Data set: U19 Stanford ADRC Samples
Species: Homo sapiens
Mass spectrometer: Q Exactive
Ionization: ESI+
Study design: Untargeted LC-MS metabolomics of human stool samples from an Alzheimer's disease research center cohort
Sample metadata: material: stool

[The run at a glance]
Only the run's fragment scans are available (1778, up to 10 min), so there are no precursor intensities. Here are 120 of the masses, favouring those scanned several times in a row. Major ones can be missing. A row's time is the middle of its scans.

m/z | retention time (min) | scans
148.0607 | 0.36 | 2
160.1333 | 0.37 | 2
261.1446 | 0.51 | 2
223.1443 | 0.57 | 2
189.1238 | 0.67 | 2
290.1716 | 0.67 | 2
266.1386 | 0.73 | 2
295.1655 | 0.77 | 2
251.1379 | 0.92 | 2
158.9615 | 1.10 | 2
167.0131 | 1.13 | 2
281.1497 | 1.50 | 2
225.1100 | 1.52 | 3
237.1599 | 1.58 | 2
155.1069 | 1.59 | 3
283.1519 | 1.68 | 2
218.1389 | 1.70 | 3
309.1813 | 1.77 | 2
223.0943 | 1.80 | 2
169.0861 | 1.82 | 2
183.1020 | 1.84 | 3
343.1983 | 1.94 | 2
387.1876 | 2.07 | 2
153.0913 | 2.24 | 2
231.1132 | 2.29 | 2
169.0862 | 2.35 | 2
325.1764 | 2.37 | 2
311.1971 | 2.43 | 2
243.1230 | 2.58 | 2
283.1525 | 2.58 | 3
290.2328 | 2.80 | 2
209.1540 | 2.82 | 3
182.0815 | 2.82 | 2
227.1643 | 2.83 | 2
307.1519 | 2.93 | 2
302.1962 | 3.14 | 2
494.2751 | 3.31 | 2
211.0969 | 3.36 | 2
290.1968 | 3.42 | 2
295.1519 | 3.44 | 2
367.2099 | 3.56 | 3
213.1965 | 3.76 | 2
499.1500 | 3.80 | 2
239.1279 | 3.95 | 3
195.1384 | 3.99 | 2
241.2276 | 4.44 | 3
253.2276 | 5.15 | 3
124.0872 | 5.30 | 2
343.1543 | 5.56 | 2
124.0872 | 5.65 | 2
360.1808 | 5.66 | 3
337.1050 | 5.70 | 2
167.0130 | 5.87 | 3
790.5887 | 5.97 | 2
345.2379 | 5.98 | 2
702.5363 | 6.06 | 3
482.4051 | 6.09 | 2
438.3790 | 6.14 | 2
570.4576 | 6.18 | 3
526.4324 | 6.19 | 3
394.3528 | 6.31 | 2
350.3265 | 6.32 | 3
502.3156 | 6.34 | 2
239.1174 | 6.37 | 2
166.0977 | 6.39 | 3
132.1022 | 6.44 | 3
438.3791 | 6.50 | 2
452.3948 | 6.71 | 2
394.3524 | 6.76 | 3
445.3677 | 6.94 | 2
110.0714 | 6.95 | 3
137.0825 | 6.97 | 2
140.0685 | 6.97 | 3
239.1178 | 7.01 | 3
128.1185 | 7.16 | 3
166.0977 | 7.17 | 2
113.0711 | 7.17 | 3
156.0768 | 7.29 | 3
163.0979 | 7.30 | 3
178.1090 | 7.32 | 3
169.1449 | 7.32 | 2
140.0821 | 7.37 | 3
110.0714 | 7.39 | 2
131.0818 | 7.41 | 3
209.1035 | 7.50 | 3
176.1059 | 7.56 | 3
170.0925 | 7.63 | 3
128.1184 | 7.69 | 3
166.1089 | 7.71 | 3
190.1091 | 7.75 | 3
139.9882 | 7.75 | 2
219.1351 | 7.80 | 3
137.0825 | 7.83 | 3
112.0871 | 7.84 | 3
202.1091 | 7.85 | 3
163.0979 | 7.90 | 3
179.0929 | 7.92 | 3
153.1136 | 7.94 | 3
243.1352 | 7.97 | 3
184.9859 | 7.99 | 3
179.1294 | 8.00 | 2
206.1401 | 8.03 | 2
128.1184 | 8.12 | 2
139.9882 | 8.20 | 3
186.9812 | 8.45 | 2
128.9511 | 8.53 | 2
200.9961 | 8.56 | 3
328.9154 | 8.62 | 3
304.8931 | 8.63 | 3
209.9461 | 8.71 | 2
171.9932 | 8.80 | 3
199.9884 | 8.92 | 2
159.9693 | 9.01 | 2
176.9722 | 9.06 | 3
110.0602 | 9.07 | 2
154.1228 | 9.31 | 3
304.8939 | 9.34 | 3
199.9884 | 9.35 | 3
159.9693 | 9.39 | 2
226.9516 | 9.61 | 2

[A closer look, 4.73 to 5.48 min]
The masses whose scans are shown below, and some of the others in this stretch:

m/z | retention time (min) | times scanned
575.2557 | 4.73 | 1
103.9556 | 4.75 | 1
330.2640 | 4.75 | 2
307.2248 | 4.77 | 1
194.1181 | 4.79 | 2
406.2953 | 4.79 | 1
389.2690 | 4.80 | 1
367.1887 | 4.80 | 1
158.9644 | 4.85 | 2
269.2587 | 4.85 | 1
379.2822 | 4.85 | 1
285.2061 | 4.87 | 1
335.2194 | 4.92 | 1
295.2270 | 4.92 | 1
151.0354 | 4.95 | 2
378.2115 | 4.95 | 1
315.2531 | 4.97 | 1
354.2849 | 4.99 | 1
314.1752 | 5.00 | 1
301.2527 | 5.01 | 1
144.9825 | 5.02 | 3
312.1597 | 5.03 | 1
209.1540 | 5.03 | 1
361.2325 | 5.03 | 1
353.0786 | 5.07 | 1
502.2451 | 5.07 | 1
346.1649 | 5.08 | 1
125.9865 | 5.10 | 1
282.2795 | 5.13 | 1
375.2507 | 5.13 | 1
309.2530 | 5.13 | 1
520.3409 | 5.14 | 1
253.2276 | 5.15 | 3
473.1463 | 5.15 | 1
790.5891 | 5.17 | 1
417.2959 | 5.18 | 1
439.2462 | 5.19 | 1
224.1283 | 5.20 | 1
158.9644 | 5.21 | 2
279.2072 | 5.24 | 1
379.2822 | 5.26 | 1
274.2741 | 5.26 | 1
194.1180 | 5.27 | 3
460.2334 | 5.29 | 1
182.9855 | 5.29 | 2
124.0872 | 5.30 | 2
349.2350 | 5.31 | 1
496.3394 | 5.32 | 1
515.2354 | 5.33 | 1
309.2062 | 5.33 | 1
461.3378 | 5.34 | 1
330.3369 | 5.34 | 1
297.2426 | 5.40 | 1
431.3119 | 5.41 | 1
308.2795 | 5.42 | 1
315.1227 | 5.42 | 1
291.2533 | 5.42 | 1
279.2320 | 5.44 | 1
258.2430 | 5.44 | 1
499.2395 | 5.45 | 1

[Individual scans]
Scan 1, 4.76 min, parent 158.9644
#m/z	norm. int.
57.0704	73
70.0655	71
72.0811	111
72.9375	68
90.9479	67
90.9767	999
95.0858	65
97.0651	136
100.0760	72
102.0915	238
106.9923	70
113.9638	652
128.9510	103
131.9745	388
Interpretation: Likely salt cluster ion. This scan alone may not settle the call. Estimated probability 0.78.

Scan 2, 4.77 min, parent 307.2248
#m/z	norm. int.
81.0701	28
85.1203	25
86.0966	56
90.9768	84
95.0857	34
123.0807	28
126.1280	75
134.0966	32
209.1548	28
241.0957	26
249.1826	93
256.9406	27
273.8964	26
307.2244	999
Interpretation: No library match. Formula: undetermined. Fragments with one fitting formula: 126.1280 C8H16N+, 95.0857 C7H11+, 86.0966 C5H12N+, 81.0701 C6H9+. Commonly read as 86.0966 (leucine or isoleucine immonium), though other structures fit.

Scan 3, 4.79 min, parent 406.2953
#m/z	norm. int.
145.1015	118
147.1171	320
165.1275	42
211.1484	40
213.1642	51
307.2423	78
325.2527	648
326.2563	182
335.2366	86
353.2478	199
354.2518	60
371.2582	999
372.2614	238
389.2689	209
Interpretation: Ion formula C24H40NO4+; adduct and structure open. Estimated probability 1.00.
Peak formulas, by exact mass: 145.1015 C11H13+; 147.1171 C11H15+; 165.1275 C11H17O+; 211.1484 C16H19+; 213.1642 C16H21+; 307.2423 C23H31+; 325.2527 C23H33O+; 335.2366 C24H31O+; 353.2478 C24H33O2+ loss of 2 H2O + NH3; 371.2582 C24H35O3+ loss of H2O + NH3; 389.2689 C24H37O4+ loss of NH3

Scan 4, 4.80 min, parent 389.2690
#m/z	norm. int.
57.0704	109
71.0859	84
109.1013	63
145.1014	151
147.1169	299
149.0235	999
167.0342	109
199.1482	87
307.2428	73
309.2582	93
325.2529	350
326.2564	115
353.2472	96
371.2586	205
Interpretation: Ion formula C24H37O4+; adduct and structure open. Estimated probability 1.00.
Peak formulas, by exact mass: 57.0704 C4H9+; 71.0859 C5H11+; 109.1013 C8H13+; 145.1014 C11H13+; 147.1169 C11H15+; 149.0235 C8H5O3+; 167.0342 C8H7O4+; 199.1482 C15H19+; 307.2428 C23H31+; 309.2582 C23H33+ loss of CH4O4; 325.2529 C23H33O+ loss of CH2O2 + H2O; 353.2472 C24H33O2+ loss of 2 H2O; 371.2586 C24H35O3+ loss of H2O

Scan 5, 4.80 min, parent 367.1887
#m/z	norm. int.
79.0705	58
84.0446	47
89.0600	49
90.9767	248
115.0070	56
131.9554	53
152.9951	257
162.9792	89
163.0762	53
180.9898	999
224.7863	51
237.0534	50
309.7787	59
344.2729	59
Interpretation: Likely formula C16H31O7P ([M+H]+, ion C16H32O7P+). Estimated probability 0.88. Likely class: Organic phosphonic acids and derivatives. This scan alone may not settle the call.
Peak formulas, by exact mass: 89.0600 C4H9O2+; 152.9951 C3H6O5P+; 162.9792 C4H4O5P+; 163.0762 C10H11O2+; 180.9898 C4H6O6P+; 237.0534 C8H14O6P+

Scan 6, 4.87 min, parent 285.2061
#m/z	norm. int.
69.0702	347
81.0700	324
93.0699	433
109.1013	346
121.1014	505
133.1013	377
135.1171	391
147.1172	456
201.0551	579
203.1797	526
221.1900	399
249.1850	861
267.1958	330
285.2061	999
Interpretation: Ion formula C16H29O4+; adduct and structure open. Estimated probability 1.00.
Peak formulas, by exact mass: 69.0702 C5H9+; 81.0700 C6H9+; 93.0699 C7H9+; 109.1013 C8H13+; 121.1014 C9H13+; 133.1013 C10H13+; 135.1171 C10H15+; 147.1172 C11H15+; 203.1797 C15H23+; 221.1900 C15H25O+ loss of CH2O2 + H2O; 249.1850 C16H25O2+ loss of 2 H2O; 267.1958 C16H27O3+ loss of H2O; 285.2061 C16H29O4+ precursor

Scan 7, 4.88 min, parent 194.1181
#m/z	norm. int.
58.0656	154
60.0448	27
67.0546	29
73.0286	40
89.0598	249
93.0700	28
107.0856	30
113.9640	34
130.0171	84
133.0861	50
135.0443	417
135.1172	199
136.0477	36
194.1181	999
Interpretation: Best ion formula, uncertain: C11H16NO2+. Estimated probability 0.80.
Peak formulas, by exact mass: 58.0656 C3H8N+; 60.0448 C2H6NO+; 67.0546 C5H7+; 73.0286 C3H5O2+; 93.0700 C7H9+; 107.0856 C8H11+ loss of C3H5NO2; 135.0443 C8H7O2+ loss of C3H9N; 135.1172 C10H15+ loss of CHNO2; 194.1181 C11H16NO2+ precursor

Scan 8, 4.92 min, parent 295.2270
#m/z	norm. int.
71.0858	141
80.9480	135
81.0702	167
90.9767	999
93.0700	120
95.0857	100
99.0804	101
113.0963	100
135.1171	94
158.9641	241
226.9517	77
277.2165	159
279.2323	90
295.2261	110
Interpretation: Likely formula C18H30O3 ([M+H]+, ion C18H31O3+). Some main peaks are unassigned, so the spectrum may be mixed.

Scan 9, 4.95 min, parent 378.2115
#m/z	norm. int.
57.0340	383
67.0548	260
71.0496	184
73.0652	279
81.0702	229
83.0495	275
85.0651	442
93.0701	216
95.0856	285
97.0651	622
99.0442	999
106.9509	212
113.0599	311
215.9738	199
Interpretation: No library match. Tentative formulas, best first: C17H32NO8+ 0.33. Fragments with one fitting formula: 113.0599 C6H9O2+, 99.0442 C5H7O2+, 97.0651 C6H9O+, 95.0856 C7H11+, 93.0701 C7H9+, 85.0651 C5H9O+, 83.0495 C5H7O+, 81.0702 C6H9+, 73.0652 C4H9O+, 71.0496 C4H7O+, 67.0548 C5H7+, 57.0340 C3H5O+.

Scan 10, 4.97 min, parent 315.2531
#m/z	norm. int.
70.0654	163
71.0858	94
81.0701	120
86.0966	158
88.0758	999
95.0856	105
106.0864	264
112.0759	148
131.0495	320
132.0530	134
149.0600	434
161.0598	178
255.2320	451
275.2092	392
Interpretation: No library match. Formula: undetermined. Precursor loses C2H4O2 to 255.2320. Fragments with one fitting formula: 112.0759 C6H10NO+, 106.0864 C4H12NO2+, 95.0856 C7H11+, 88.0758 C4H10NO+, 86.0966 C5H12N+, 81.0701 C6H9+, 71.0858 C5H11+, 70.0654 C4H8N+. Commonly read as 86.0966 (leucine or isoleucine immonium), 70.0654 (proline immonium), though other structures fit.

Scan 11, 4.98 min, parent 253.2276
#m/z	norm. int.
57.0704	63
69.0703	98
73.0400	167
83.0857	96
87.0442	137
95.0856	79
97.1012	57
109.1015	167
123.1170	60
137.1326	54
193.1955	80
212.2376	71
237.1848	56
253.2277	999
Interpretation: Ion formula C15H29N2O+; adduct and structure open. This scan alone may not settle the call. Estimated probability 0.94.
Peak formulas, by exact mass: 57.0704 C4H9+; 69.0703 C5H9+; 73.0400 C2H5N2O+; 83.0857 C6H11+; 95.0856 C7H11+; 97.1012 C7H13+; 109.1015 C8H13+; 123.1170 C9H15+; 137.1326 C10H17+; 193.1955 C14H25+ loss of CH4N2O; 253.2277 C15H29N2O+ precursor

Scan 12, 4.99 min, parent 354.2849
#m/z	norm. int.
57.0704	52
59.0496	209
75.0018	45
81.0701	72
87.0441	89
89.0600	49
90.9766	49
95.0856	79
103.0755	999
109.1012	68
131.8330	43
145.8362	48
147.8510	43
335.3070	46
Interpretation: Likely formula C17H36O6 ([M+NH4]+, ion C17H40NO6+). Estimated probability 0.90.
Peak formulas, by exact mass: 57.0704 C4H9+; 59.0496 C3H7O+; 81.0701 C6H9+; 87.0441 C4H7O2+; 89.0600 C4H9O2+; 95.0856 C7H11+; 103.0755 C5H11O2+; 109.1012 C8H13+
Candidates for C17H36O6 [M+NH4]+, with the chance of each: CCCCOCCOCCOCOCCOCCOCCCC (42%); not listed (58%)

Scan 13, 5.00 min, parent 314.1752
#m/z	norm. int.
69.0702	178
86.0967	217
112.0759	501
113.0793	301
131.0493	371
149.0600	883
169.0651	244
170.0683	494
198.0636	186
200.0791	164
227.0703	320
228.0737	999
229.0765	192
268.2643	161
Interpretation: Ion formula C19H24NO3+; adduct and structure open. Estimated probability 0.98.
Peak formulas, by exact mass: 69.0702 C5H9+; 86.0967 C5H12N+; 112.0759 C6H10NO+; 131.0493 C9H7O+; 149.0600 C9H9O2+; 169.0651 C12H9O+; 227.0703 C14H11O3+ loss of C5H13N

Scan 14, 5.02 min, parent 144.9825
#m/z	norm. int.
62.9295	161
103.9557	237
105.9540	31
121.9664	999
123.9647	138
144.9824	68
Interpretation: Likely inorganic or metal-containing ion. Estimated probability 0.80.

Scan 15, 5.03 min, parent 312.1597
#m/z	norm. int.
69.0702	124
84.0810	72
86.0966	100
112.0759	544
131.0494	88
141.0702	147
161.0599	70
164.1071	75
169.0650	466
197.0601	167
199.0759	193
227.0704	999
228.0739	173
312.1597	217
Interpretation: [M+H]+ of C19H21NO3, probably Piperettine, O=C(C=CC=CC=Cc1ccc2c(c1)OCO2)N1CCCCC1. Estimated probability 0.72. Likely class: Benzodioxoles.
Peak formulas, by exact mass: 69.0702 C5H9+; 84.0810 C5H10N+ tetrahydropyridinium (piperidine type); 86.0966 C5H12N+ (*N1CCCCC1); 112.0759 C6H10NO+ (*C(=O)N1CCCCC1); 131.0494 C9H7O+; 141.0702 C11H9+; 161.0599 C10H9O2+; 164.1071 C10H14NO+ (*C=CC=CC(=O)N1CCCCC1); 169.0650 C12H9O+; 197.0601 C13H9O2+; 199.0759 C13H11O2+ (*C=CC=CC=Cc1ccc2c(c1)OCO2); 227.0704 C14H11O3+ (*C(=O)C=CC=CC=Cc1ccc2c(c1)OCO2); 312.1597 C19H22NO3+ precursor
Candidates for C19H21NO3 [M+H]+, with the chance of each: Piperettine, O=C(C=CC=CC=Cc1ccc2c(c1)OCO2)N1CCCCC1 (72%); not listed (28%)

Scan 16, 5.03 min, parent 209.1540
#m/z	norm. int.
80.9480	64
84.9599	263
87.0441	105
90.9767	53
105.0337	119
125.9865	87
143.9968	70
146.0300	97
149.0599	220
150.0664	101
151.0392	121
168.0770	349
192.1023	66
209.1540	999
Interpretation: Best ion formula, uncertain: C13H21O2+. This spectrum alone may not be enough to confirm it.

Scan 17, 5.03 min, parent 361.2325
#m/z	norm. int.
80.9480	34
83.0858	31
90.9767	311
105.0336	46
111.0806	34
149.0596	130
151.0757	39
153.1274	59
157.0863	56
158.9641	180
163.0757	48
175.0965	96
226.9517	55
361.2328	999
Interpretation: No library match. Formula: undetermined. Fragments with one fitting formula: 157.0863 C8H13O3+, 153.1274 C10H17O+, 111.0806 C7H11O+, 83.0858 C6H11+.

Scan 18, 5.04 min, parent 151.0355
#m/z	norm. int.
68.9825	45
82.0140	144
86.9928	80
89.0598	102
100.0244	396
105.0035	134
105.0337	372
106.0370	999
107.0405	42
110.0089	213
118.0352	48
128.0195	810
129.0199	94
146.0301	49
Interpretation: Probably not a sample metabolite as such: magnesium adduct ion, MgC5H7N2O2+. Estimated probability 0.60.

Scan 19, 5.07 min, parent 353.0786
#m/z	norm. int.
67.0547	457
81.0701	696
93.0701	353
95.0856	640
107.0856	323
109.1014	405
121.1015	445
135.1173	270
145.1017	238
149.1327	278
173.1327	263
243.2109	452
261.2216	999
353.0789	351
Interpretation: Best ion formula, uncertain: C18H18KO5+. Another ion of the same compound would help confirm this. Estimated probability 0.73.
Peak formulas, by exact mass: 67.0547 C5H7+; 81.0701 C6H9+; 93.0701 C7H9+; 95.0856 C7H11+; 107.0856 C8H11+; 109.1014 C8H13+; 121.1015 C9H13+; 135.1173 C10H15+; 145.1017 C11H13+; 353.0789 C18H18KO5+ precursor

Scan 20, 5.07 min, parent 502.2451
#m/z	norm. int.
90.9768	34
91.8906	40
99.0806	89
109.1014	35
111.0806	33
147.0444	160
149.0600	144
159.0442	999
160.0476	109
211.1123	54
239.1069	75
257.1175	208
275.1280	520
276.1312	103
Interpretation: Best ion formula, uncertain: C27H36NO8+. This scan alone may not settle the call. Estimated probability 0.63.
Peak formulas, by exact mass: 99.0806 C6H11O+; 147.0444 C9H7O2+; 149.0600 C9H9O2+; 159.0442 C10H7O2+; 211.1123 C15H15O+; 239.1069 C16H15O2+; 257.1175 C16H17O3+; 275.1280 C16H19O4+

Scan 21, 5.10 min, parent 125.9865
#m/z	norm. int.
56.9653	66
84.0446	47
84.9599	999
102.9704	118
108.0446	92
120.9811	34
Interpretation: Probably not a sample metabolite as such: calcium adduct ion, CaC3H4NO2+. Estimated probability 0.65.

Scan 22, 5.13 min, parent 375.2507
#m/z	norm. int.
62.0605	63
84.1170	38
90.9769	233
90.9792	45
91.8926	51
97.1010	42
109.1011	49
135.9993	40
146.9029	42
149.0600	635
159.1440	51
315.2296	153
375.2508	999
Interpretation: Likely formula C21H36O4 ([M+Na]+, ion C21H36NaO4+). Estimated probability 0.80.
Peak formulas, by exact mass: 90.9792 C3NaO2+; 97.1010 C7H13+; 109.1011 C8H13+; 149.0600 C9H9O2+; 315.2296 C19H32NaO2+ loss of C2H4O2; 375.2508 C21H36NaO4+ precursor

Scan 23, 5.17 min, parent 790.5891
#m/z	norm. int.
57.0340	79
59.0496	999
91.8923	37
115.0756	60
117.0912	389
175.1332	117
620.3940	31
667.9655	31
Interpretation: [M+NH4]+ of C39H80O14, probably CC(O)COC(C)COC(C)COC(C)COC(C)COC(C)COC(C)COC(C)COC(C)COC(C)COC(C)COC(C)COC(C)CO. Estimated probability 0.76.
Peak formulas, by exact mass: 57.0340 C3H5O+; 59.0496 C3H7O+; 115.0756 C6H11O2+; 117.0912 C6H13O2+; 175.1332 C9H19O3+
Candidates for C39H80O14 [M+NH4]+, with the chance of each: CC(O)COC(C)COC(C)COC(C)COC(C)COC(C)COC(C)COC(C)COC(C)COC(C)COC(C)COC(C)COC(C)CO (76%); not listed (24%)

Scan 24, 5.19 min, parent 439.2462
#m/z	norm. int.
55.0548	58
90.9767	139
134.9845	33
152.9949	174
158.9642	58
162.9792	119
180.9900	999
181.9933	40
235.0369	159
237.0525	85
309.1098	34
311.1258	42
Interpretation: Likely formula C20H39O8P ([M+H]+, ion C20H40O8P+). Estimated probability 0.89.
Peak formulas, by exact mass: 55.0548 C4H7+; 152.9949 C3H6O5P+; 162.9792 C4H4O5P+; 180.9900 C4H6O6P+; 235.0369 C8H12O6P+; 237.0525 C8H14O6P+; 311.1258 C12H24O7P+
Candidates for C20H39O8P [M+H]+, with the chance of each: CCCCOC(=O)C(CC(=O)OCCCCO)P(=O)(OCCCC)OCCCC (in silico) (13%); CCCCOC(=O)CC(C(=O)OCCCC)P(=O)(OCCCC)OCCC(C)O (in silico) (3%); not listed (84%)

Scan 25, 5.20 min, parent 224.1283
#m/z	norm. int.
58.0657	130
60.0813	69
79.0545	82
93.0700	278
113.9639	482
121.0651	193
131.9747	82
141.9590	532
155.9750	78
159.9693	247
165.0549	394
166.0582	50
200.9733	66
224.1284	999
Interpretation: Best ion formula, uncertain: C12H18NO3+.

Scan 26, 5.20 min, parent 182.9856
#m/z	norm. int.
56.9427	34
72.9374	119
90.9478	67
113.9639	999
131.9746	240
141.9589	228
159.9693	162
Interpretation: Likely inorganic or metal-containing ion. Estimated probability 0.80.

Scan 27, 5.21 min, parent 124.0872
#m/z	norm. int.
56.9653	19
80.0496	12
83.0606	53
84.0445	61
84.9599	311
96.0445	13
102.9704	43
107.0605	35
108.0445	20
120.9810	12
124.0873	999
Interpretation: Best ion formula, uncertain: C6H10N3+. This spectrum alone may not be enough to confirm it.

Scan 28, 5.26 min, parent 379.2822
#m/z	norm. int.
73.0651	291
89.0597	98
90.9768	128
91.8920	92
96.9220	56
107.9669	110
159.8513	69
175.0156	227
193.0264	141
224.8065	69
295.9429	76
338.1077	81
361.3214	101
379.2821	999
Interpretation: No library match. Formula: undetermined. Fragments with one fitting formula: 89.0597 C4H9O2+, 73.0651 C4H9O+. Commonly read as 89.0597 (polyethylene glycol unit), though other structures fit.

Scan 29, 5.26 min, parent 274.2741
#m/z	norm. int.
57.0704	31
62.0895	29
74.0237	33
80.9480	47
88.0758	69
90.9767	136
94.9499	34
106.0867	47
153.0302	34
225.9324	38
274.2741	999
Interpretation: Ion formula C16H36NO2+; adduct and structure open.

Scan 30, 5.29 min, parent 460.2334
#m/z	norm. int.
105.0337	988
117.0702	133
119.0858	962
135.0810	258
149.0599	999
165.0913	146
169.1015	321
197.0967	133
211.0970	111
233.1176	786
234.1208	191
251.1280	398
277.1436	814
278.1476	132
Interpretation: Likely formula C25H30O7 ([M+NH4]+, ion C25H34NO7+). Estimated probability 0.93.
Peak formulas, by exact mass: 105.0337 C7H5O+; 117.0702 C9H9+; 119.0858 C9H11+; 135.0810 C9H11O+; 149.0599 C9H9O2+; 165.0913 C10H13O2+; 169.1015 C13H13+; 197.0967 C14H13O+; 211.0970 C11H15O4+; 233.1176 C14H17O3+; 251.1280 C14H19O4+; 277.1436 C16H21O4+

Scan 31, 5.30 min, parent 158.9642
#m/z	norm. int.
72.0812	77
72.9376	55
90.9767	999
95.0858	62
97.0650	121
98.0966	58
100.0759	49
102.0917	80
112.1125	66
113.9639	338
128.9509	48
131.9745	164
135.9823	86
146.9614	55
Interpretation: Likely salt cluster ion. Estimated probability 0.80.

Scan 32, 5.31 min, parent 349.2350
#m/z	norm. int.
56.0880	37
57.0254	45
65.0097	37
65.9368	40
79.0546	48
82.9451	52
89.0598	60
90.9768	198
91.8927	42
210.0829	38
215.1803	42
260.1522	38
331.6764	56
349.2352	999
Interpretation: Best ion formula, uncertain: C19H34NaO4+. May be an in-source fragment.

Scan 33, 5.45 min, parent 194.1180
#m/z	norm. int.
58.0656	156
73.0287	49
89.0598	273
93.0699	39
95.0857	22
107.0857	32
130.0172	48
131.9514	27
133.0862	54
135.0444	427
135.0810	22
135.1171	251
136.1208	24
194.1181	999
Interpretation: Best ion formula, uncertain: C11H16NO2+. Estimated probability 0.80.
Peak formulas, by exact mass: 58.0656 C3H8N+; 73.0287 C3H5O2+; 93.0699 C7H9+; 95.0857 C7H11+ loss of C4H5NO2; 107.0857 C8H11+ loss of C3H5NO2; 135.0444 C8H7O2+ loss of C3H9N; 135.0810 C9H11O+ loss of C2H5NO; 135.1171 C10H15+ loss of CHNO2; 194.1181 C11H16NO2+ precursor

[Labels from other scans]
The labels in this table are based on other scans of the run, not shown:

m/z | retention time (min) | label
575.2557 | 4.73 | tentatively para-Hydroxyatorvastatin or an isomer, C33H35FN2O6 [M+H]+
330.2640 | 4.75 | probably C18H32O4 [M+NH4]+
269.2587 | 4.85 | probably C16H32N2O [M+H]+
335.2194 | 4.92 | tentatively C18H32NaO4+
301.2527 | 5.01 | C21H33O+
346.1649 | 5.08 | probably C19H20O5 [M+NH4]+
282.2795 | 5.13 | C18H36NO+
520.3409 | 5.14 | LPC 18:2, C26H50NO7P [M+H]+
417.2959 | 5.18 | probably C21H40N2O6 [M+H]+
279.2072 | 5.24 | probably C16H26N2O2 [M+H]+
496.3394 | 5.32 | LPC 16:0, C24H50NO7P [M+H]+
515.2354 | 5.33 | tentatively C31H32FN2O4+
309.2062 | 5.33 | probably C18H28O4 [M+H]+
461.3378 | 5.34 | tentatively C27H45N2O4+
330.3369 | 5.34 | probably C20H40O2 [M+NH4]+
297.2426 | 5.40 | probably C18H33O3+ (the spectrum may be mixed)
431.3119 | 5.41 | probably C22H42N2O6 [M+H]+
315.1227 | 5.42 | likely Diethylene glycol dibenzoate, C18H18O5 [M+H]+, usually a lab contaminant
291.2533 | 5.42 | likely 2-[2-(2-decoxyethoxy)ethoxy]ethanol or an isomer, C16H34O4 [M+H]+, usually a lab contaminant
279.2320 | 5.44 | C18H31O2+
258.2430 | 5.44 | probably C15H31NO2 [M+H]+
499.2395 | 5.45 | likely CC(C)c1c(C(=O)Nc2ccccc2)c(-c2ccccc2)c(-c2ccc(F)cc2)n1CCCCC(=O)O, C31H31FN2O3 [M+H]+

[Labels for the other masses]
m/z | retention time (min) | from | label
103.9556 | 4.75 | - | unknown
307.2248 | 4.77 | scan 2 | unknown
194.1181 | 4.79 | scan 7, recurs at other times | tentatively C11H16NO2+ (perhaps background, or a peak's tail)
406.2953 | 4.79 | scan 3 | C24H40NO4+
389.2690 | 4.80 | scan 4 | C24H37O4+
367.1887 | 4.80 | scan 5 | probably C16H31O7P [M+H]+
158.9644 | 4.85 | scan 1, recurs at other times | probably a salt cluster ion (perhaps background, or a peak's tail)
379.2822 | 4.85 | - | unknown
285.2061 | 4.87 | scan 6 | C16H29O4+
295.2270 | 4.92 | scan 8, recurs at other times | probably C18H30O3 [M+H]+ (the spectrum may be mixed) (perhaps background, or a peak's tail)
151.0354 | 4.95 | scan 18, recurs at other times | probably a magnesium adduct ion (perhaps background, or a peak's tail)
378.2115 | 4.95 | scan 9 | unknown
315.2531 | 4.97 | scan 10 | unknown
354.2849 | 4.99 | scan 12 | probably C17H36O6 [M+NH4]+
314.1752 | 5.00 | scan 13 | C19H24NO3+
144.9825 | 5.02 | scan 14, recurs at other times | probably an inorganic or metal-containing ion (perhaps background, or a peak's tail)
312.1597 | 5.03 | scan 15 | likely Piperettine, C19H21NO3 [M+H]+
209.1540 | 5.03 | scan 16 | tentatively C13H21O2+
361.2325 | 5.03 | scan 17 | unknown
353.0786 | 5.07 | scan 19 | tentatively C18H18KO5+
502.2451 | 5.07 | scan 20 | tentatively C27H36NO8+
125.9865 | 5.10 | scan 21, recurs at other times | probably a calcium adduct ion (perhaps background, or a peak's tail)
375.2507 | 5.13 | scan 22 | probably C21H36O4 [M+Na]+
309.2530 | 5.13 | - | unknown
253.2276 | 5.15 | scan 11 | probably C15H29N2O+
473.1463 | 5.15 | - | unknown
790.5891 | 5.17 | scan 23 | likely CC(O)COC(C)COC(C)COC(C)COC(C)COC(C)COC(C)COC(C)COC(C)COC(C)COC(C)COC(C)COC(C)CO, C39H80O14 [M+NH4]+, usually a lab contaminant
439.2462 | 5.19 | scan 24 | probably C20H39O8P [M+H]+
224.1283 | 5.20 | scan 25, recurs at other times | tentatively C12H18NO3+ (perhaps background, or a peak's tail)
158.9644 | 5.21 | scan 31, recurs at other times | probably a salt cluster ion (perhaps background, or a peak's tail)
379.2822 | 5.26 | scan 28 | unknown
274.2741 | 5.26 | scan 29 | probably C16H36NO2+
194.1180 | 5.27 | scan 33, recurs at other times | tentatively C11H16NO2+ (perhaps background, or a peak's tail)
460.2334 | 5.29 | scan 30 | probably C25H30O7 [M+NH4]+
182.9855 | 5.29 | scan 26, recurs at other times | probably an inorganic or metal-containing ion (perhaps background, or a peak's tail)
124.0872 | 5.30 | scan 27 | tentatively C6H10N3+
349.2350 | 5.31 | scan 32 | tentatively C19H34NaO4+
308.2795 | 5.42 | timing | probably [M+NH4]+ of the molecule that gives 291.2533 (likely 2-[2-(2-decoxyethoxy)ethoxy]ethanol or an isomer), usually a lab contaminant

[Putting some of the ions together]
- At 5.42 min, 2 masses probably come from one molecule, likely 2-[2-(2-decoxyethoxy)ethoxy]ethanol or an isomer (C16H34O4), usually a lab contaminant: 291.2533 [M+H]+ and 308.2795 [M+NH4]+.